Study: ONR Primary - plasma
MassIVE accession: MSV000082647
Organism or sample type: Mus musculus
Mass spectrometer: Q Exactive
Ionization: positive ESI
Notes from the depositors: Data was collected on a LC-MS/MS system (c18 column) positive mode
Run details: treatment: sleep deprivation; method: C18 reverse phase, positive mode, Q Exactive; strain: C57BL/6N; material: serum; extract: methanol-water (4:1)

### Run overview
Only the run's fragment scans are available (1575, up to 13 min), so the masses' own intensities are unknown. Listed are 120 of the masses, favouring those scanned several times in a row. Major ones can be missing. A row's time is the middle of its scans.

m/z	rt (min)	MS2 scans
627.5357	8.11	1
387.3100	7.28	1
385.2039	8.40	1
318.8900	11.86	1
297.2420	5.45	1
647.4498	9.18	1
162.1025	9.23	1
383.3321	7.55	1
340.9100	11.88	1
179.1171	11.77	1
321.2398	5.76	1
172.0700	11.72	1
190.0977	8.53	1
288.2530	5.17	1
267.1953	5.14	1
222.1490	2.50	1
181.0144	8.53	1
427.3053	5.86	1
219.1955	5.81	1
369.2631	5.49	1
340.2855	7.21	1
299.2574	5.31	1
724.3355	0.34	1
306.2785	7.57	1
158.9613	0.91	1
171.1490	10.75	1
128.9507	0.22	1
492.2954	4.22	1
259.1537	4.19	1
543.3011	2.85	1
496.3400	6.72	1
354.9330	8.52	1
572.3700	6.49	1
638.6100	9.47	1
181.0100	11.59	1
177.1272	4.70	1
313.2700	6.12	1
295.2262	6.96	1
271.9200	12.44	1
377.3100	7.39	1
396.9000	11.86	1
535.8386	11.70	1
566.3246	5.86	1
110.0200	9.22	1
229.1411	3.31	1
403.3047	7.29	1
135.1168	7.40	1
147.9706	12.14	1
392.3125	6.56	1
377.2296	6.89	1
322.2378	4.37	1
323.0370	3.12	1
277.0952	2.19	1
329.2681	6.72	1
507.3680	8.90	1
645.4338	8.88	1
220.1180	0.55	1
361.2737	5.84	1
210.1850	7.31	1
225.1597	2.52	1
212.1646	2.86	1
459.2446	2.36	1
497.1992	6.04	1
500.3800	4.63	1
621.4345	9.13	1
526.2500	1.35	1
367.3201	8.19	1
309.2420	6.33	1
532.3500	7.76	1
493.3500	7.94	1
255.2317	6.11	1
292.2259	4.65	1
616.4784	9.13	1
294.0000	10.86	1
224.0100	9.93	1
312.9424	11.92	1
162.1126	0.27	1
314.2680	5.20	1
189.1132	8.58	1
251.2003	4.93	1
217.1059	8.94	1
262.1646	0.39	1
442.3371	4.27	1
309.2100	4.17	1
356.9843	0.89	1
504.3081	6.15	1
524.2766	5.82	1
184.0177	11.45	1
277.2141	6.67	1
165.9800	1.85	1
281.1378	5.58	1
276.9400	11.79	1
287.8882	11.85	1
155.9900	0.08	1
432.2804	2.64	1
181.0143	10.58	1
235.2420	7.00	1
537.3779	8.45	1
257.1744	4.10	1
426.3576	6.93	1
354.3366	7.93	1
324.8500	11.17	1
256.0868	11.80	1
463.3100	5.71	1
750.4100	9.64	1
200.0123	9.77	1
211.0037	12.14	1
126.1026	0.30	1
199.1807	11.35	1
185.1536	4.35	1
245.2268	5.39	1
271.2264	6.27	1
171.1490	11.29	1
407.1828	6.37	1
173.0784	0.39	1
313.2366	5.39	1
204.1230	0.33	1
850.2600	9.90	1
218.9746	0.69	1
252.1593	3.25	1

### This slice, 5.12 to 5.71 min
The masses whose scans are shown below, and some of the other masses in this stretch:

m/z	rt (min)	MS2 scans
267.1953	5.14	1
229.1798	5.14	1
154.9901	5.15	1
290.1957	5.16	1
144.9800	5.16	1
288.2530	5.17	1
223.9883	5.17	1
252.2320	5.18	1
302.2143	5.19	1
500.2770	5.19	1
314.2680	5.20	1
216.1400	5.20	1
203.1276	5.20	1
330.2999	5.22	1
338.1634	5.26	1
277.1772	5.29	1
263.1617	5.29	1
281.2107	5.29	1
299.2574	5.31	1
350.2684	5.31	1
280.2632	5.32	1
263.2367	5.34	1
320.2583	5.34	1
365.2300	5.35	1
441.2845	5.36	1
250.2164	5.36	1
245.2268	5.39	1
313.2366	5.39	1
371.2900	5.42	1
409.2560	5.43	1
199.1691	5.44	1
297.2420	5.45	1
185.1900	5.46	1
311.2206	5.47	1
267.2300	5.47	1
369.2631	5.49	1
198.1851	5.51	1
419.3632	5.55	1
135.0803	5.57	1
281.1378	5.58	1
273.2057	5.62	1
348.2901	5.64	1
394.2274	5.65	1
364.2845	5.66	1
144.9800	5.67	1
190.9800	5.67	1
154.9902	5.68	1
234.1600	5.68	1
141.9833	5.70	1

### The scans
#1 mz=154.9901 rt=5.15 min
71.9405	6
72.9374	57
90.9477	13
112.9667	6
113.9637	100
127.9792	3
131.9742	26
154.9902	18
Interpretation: Reads as inorganic or metal-containing ion. Estimated probability 0.80.

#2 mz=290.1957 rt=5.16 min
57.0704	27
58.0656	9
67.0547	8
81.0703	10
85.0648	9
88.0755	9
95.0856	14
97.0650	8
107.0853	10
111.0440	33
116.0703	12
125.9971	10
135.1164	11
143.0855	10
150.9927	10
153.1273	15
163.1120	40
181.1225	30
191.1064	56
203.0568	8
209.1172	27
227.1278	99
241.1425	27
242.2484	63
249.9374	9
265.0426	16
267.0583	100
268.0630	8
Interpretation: Ion C14H28NO5+, likely [M+NH4]+ of C14H24O5; structure open. Estimated probability 0.80.
Fragment ions: m/z 241.1425 C13H21O4+ | m/z 227.1278 C12H19O4+ | m/z 209.1172 C12H17O3+ | m/z 191.1064 C12H15O2+ | m/z 181.1225 C11H17O2+ | m/z 163.1120 C11H15O+ | m/z 153.1273 C10H17O+ | m/z 143.0855 C11H11+ | m/z 135.1164 C10H15+ | m/z 111.0440 C6H7O2+ | m/z 107.0853 C8H11+ | m/z 97.0650 C6H9O+ | m/z 95.0856 C7H11+ | m/z 85.0648 C5H9O+ | m/z 81.0703 C6H9+ | m/z 67.0547 C5H7+ | m/z 57.0704 C4H9+
Ranked candidates for C14H24O5 [M+NH4]+: dimethyl 4-oxododecanedioate, COC(=O)CCCCCCCC(=O)CCC(=O)OC 0.16 | something else 0.84

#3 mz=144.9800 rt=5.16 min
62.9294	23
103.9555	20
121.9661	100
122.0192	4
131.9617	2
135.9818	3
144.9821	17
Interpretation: Reads as inorganic or metal-containing ion. This scan alone may not settle the call. Estimated probability 0.78.

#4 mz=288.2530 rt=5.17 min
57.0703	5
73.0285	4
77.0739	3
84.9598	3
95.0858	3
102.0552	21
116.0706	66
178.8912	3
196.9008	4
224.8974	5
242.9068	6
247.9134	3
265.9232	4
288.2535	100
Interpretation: Tentatively 2-(dodecylamino)-3-hydroxybutanoic acid, CCCCCCCCCCCCNC(C(=O)O)C(C)O or a related isomer (C16H33NO3, [M+H]+). Estimated probability 0.68.
Fragment ions: m/z 288.2535 C16H34NO3+ (precursor) | m/z 116.0706 C5H10NO2+ | m/z 102.0552 C4H8NO2+ | m/z 95.0858 C7H11+ | m/z 73.0285 C3H5O2+ | m/z 57.0703 C4H9+

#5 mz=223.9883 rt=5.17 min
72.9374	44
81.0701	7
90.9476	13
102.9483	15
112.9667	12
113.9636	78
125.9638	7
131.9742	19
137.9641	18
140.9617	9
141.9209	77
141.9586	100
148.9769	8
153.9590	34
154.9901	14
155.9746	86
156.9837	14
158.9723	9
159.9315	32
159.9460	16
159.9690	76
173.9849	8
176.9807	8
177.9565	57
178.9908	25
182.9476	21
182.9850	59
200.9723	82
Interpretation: Reads as inorganic or metal-containing ion. Estimated probability 0.80.

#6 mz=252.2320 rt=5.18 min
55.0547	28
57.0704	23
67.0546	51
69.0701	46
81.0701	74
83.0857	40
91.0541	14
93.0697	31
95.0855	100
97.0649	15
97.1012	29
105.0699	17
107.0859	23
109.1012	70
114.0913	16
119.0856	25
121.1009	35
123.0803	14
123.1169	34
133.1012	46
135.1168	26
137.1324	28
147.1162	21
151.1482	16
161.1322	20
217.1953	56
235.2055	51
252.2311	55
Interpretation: A weak lead: FA 16:2 amide, C16H29NO, [M+H]+. Estimated probability 0.55.
Fragment ions: m/z 252.2311 C16H30NO+ (precursor) | m/z 235.2055 C16H27O+ (loss of NH3) | m/z 217.1953 C16H25+ (loss of H2O + NH3) | m/z 151.1482 C11H19+ | m/z 137.1324 C10H17+ | m/z 135.1168 C10H15+ | m/z 133.1012 C10H13+ | m/z 123.1169 C9H15+ | m/z 123.0803 C8H11O+ | m/z 121.1009 C9H13+ | m/z 119.0856 C9H11+ | m/z 114.0913 C6H12NO+ | m/z 109.1012 C8H13+ | m/z 107.0859 C8H11+ | m/z 105.0699 C8H9+ | m/z 97.1012 C7H13+ | m/z 97.0649 C6H9O+ | m/z 95.0855 C7H11+ | m/z 93.0697 C7H9+ | m/z 91.0541 C7H7+ | m/z 83.0857 C6H11+ | m/z 81.0701 C6H9+ | m/z 69.0701 C5H9+ | m/z 67.0546 C5H7+ | m/z 57.0704 C4H9+ | m/z 55.0547 C4H7+

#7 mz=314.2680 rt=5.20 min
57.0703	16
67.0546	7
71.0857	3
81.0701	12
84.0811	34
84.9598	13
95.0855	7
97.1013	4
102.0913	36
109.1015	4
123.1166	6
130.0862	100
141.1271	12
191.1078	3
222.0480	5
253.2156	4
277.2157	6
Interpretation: Composition C18H36NO3+; not identified further. Estimated probability 0.97.
Fragment ions: m/z 253.2156 C16H29O2+ (loss of C2H7NO) | m/z 141.1271 C9H17O+ | m/z 130.0862 C6H12NO2+ | m/z 123.1166 C9H15+ | m/z 102.0913 C5H12NO+ | m/z 97.1013 C7H13+ | m/z 95.0855 C7H11+ | m/z 84.0811 C5H10N+ | m/z 81.0701 C6H9+ | m/z 67.0546 C5H7+ | m/z 57.0703 C4H9+

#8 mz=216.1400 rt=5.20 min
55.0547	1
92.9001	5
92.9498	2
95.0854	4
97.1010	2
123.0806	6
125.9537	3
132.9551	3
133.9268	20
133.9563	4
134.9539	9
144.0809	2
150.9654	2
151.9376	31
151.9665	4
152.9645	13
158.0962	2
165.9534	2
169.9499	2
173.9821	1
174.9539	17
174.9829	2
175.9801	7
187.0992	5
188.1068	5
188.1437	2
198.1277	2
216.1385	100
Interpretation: By mass alone: 158.0962 C11H12N+, 144.0809 C10H10N+, 123.0806 C8H11O+, 97.1010 C7H13+, 95.0854 C7H11+. No formula scored well. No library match.

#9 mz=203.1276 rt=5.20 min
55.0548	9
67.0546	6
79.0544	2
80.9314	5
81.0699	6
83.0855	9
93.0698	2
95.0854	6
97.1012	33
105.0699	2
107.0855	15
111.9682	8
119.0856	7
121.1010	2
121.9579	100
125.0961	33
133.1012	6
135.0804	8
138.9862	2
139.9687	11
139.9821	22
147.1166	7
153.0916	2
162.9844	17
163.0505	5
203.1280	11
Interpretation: Ion C10H19O4+, likely [M+H]+ of C10H18O4; structure open. Much of the strong signal is not assigned to this ion.

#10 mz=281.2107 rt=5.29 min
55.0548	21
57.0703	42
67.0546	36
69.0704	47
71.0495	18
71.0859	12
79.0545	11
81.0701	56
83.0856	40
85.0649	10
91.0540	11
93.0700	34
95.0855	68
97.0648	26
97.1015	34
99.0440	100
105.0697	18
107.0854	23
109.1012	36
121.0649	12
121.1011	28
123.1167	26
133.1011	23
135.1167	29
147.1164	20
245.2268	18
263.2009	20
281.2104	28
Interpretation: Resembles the [M+H-H2O]+ spectrum of FA 18:2;O (m/z 279.2319); the precursor differs by +O -CH2. That gives C17H29O3+. The formula is firmer than the structure.
Fragment ions: m/z 281.2104 C17H29O3+ (precursor) | m/z 263.2009 C17H27O2+ (loss of H2O) | m/z 147.1164 C11H15+ | m/z 135.1167 C10H15+ | m/z 133.1011 C10H13+ | m/z 123.1167 C9H15+ | m/z 121.1011 C9H13+ | m/z 121.0649 C8H9O+ | m/z 109.1012 C8H13+ | m/z 107.0854 C8H11+ | m/z 105.0697 C8H9+ | m/z 99.0440 C5H7O2+ | m/z 97.1015 C7H13+ | m/z 97.0648 C6H9O+ | m/z 95.0855 C7H11+ | m/z 93.0700 C7H9+ | m/z 91.0540 C7H7+ | m/z 85.0649 C5H9O+ | m/z 83.0856 C6H11+ | m/z 81.0701 C6H9+ | m/z 79.0545 C6H7+ | m/z 71.0859 C5H11+ | m/z 71.0495 C4H7O+ | m/z 69.0704 C5H9+ | m/z 67.0546 C5H7+ | m/z 57.0703 C4H9+ | m/z 55.0548 C4H7+

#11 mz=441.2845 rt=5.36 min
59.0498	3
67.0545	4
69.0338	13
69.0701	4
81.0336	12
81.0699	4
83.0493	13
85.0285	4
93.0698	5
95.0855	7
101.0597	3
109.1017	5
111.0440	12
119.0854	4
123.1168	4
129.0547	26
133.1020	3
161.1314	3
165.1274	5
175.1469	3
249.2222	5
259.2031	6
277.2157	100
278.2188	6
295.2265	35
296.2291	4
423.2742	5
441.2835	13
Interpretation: Formula only (level 4): ion C24H41O7+; adduct uncertain.
Fragment ions: m/z 441.2835 C24H41O7+ (precursor) | m/z 423.2742 C24H39O6+ (loss of H2O) | m/z 295.2265 C18H31O3+ | m/z 277.2157 C18H29O2+ | m/z 249.2222 C17H29O+ | m/z 165.1274 C11H17O+ | m/z 129.0547 C6H9O3+ | m/z 123.1168 C9H15+ | m/z 119.0854 C9H11+ | m/z 111.0440 C6H7O2+ | m/z 109.1017 C8H13+ | m/z 95.0855 C7H11+ | m/z 93.0698 C7H9+ | m/z 83.0493 C5H7O+ | m/z 81.0699 C6H9+ | m/z 81.0336 C5H5O+ | m/z 69.0338 C4H5O+ | m/z 67.0545 C5H7+

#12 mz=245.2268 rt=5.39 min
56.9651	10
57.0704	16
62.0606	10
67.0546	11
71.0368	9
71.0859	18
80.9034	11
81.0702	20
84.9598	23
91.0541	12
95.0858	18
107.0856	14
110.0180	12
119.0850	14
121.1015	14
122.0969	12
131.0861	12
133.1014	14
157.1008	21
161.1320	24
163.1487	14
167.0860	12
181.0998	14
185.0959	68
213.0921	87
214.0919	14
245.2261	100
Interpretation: Tentative composition C18H29+. This ion alone may not settle the call.

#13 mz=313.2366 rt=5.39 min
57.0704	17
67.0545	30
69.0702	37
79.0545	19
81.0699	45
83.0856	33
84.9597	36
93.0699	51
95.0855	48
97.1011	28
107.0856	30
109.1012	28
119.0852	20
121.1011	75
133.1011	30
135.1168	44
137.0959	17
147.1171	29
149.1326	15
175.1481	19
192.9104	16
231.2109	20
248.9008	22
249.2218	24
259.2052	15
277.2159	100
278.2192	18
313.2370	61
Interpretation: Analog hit: FA 18:2;O3 | [M+H-H2O]+ | delta +2.0157 | +H2. That gives C18H33O4+. Reads as two more hydrogens (a reduced form). The formula is firmer than the structure.
Fragment ions: m/z 313.2370 C18H33O4+ (precursor) | m/z 277.2159 C18H29O2+ (loss of 2 H2O) | m/z 259.2052 C18H27O+ (loss of 3 H2O) | m/z 231.2109 C17H27+ | m/z 149.1326 C11H17+ | m/z 147.1171 C11H15+ | m/z 137.0959 C9H13O+ | m/z 135.1168 C10H15+ | m/z 133.1011 C10H13+ | m/z 121.1011 C9H13+ | m/z 119.0852 C9H11+ | m/z 109.1012 C8H13+ | m/z 107.0856 C8H11+ | m/z 97.1011 C7H13+ | m/z 95.0855 C7H11+ | m/z 93.0699 C7H9+ | m/z 83.0856 C6H11+ | m/z 81.0699 C6H9+ | m/z 79.0545 C6H7+ | m/z 69.0702 C5H9+ | m/z 67.0545 C5H7+ | m/z 57.0704 C4H9+

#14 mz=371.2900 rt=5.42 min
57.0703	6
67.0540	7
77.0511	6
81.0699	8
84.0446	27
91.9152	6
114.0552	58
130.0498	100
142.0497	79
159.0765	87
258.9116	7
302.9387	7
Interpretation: Tentative composition C20H39N2O4+. Estimated probability 0.57.
Fragment ions: m/z 159.0765 C6H11N2O3+ | m/z 142.0497 C6H8NO3+ | m/z 130.0498 C5H8NO3+ | m/z 114.0552 C5H8NO2+ | m/z 84.0446 C4H6NO+ | m/z 81.0699 C6H9+ | m/z 67.0540 C5H7+ | m/z 57.0703 C4H9+

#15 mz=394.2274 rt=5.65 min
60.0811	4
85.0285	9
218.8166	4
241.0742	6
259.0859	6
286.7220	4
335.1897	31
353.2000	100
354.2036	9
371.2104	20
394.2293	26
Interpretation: By mass alone: 85.0285 C4H5O2+. Candidate ion formulas, none certain: C18H36NO6S+ 0.11. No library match.

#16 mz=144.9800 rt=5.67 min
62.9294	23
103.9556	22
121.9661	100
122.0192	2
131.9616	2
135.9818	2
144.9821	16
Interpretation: Reads as inorganic or metal-containing ion. This scan alone may not settle the call. Estimated probability 0.78.

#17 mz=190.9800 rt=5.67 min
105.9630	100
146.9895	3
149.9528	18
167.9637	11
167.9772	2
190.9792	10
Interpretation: Reads as inorganic or metal-containing ion. Estimated probability 0.80.

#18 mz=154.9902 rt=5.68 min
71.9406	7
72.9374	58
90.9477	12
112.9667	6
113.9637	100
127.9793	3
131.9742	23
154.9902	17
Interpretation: Reads as inorganic or metal-containing ion. Estimated probability 0.80.

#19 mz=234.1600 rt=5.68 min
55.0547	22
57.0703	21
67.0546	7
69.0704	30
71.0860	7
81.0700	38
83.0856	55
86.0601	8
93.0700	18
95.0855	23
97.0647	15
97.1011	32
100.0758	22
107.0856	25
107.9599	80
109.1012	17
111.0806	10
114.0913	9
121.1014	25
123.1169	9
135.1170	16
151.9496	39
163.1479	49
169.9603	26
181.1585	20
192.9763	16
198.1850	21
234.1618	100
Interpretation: By mass alone: 163.1479 C12H19+, 135.1170 C10H15+, 123.1169 C9H15+, 121.1014 C9H13+, 114.0913 C6H12NO+, 111.0806 C7H11O+, 109.1012 C8H13+, 107.0856 C8H11+, 100.0758 C5H10NO+, 97.1011 C7H13+, 97.0647 C6H9O+, 95.0855 C7H11+, 93.0700 C7H9+, 86.0601 C4H8NO+, 83.0856 C6H11+, 81.0700 C6H9+, 71.0860 C5H11+, 69.0704 C5H9+, 67.0546 C5H7+, 57.0703 C4H9+, 55.0547 C4H7+. No formula scored well. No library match.

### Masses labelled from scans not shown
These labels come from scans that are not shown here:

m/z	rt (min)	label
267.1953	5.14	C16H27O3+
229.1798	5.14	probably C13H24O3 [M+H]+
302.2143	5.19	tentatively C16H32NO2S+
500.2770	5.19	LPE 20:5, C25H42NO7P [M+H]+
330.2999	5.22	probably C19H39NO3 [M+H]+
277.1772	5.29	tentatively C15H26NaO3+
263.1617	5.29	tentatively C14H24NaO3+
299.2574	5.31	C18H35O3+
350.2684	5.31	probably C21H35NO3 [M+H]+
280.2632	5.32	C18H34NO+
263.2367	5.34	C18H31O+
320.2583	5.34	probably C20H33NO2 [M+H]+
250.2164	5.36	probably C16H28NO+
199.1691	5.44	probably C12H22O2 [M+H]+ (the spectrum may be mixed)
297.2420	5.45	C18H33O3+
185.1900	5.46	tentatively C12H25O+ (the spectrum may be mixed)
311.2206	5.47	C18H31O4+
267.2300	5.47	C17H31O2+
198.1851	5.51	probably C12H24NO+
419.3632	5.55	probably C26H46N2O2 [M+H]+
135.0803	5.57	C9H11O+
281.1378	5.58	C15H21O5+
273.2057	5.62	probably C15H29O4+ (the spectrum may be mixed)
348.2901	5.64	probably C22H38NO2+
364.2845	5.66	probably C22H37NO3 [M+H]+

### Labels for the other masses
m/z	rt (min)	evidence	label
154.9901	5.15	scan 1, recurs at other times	probably an inorganic or metal-containing ion (perhaps background, or a peak's tail)
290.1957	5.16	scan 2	probably C14H24O5 [M+NH4]+
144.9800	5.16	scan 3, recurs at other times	probably an inorganic or metal-containing ion (perhaps background, or a peak's tail)
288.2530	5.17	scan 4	tentatively 2-(dodecylamino)-3-hydroxybutanoic acid or an isomer, C16H33NO3 [M+H]+
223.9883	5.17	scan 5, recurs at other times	probably an inorganic or metal-containing ion (perhaps background, or a peak's tail)
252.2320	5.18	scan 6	tentatively FA 16:2 amide, C16H29NO [M+H]+
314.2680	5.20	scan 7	C18H36NO3+
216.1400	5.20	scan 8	unknown
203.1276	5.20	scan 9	probably C10H18O4 [M+H]+ (the spectrum may be mixed)
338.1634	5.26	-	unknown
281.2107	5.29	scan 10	C17H29O3+
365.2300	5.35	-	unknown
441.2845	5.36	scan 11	C24H41O7+
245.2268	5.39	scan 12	tentatively C18H29+
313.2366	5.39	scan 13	C18H33O4+
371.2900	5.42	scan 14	tentatively C20H39N2O4+
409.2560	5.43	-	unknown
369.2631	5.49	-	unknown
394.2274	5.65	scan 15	unknown
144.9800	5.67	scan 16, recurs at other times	probably an inorganic or metal-containing ion (perhaps background, or a peak's tail)
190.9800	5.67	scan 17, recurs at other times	probably an inorganic or metal-containing ion (perhaps background, or a peak's tail)
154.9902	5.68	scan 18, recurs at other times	probably an inorganic or metal-containing ion (perhaps background, or a peak's tail)
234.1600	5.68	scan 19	unknown
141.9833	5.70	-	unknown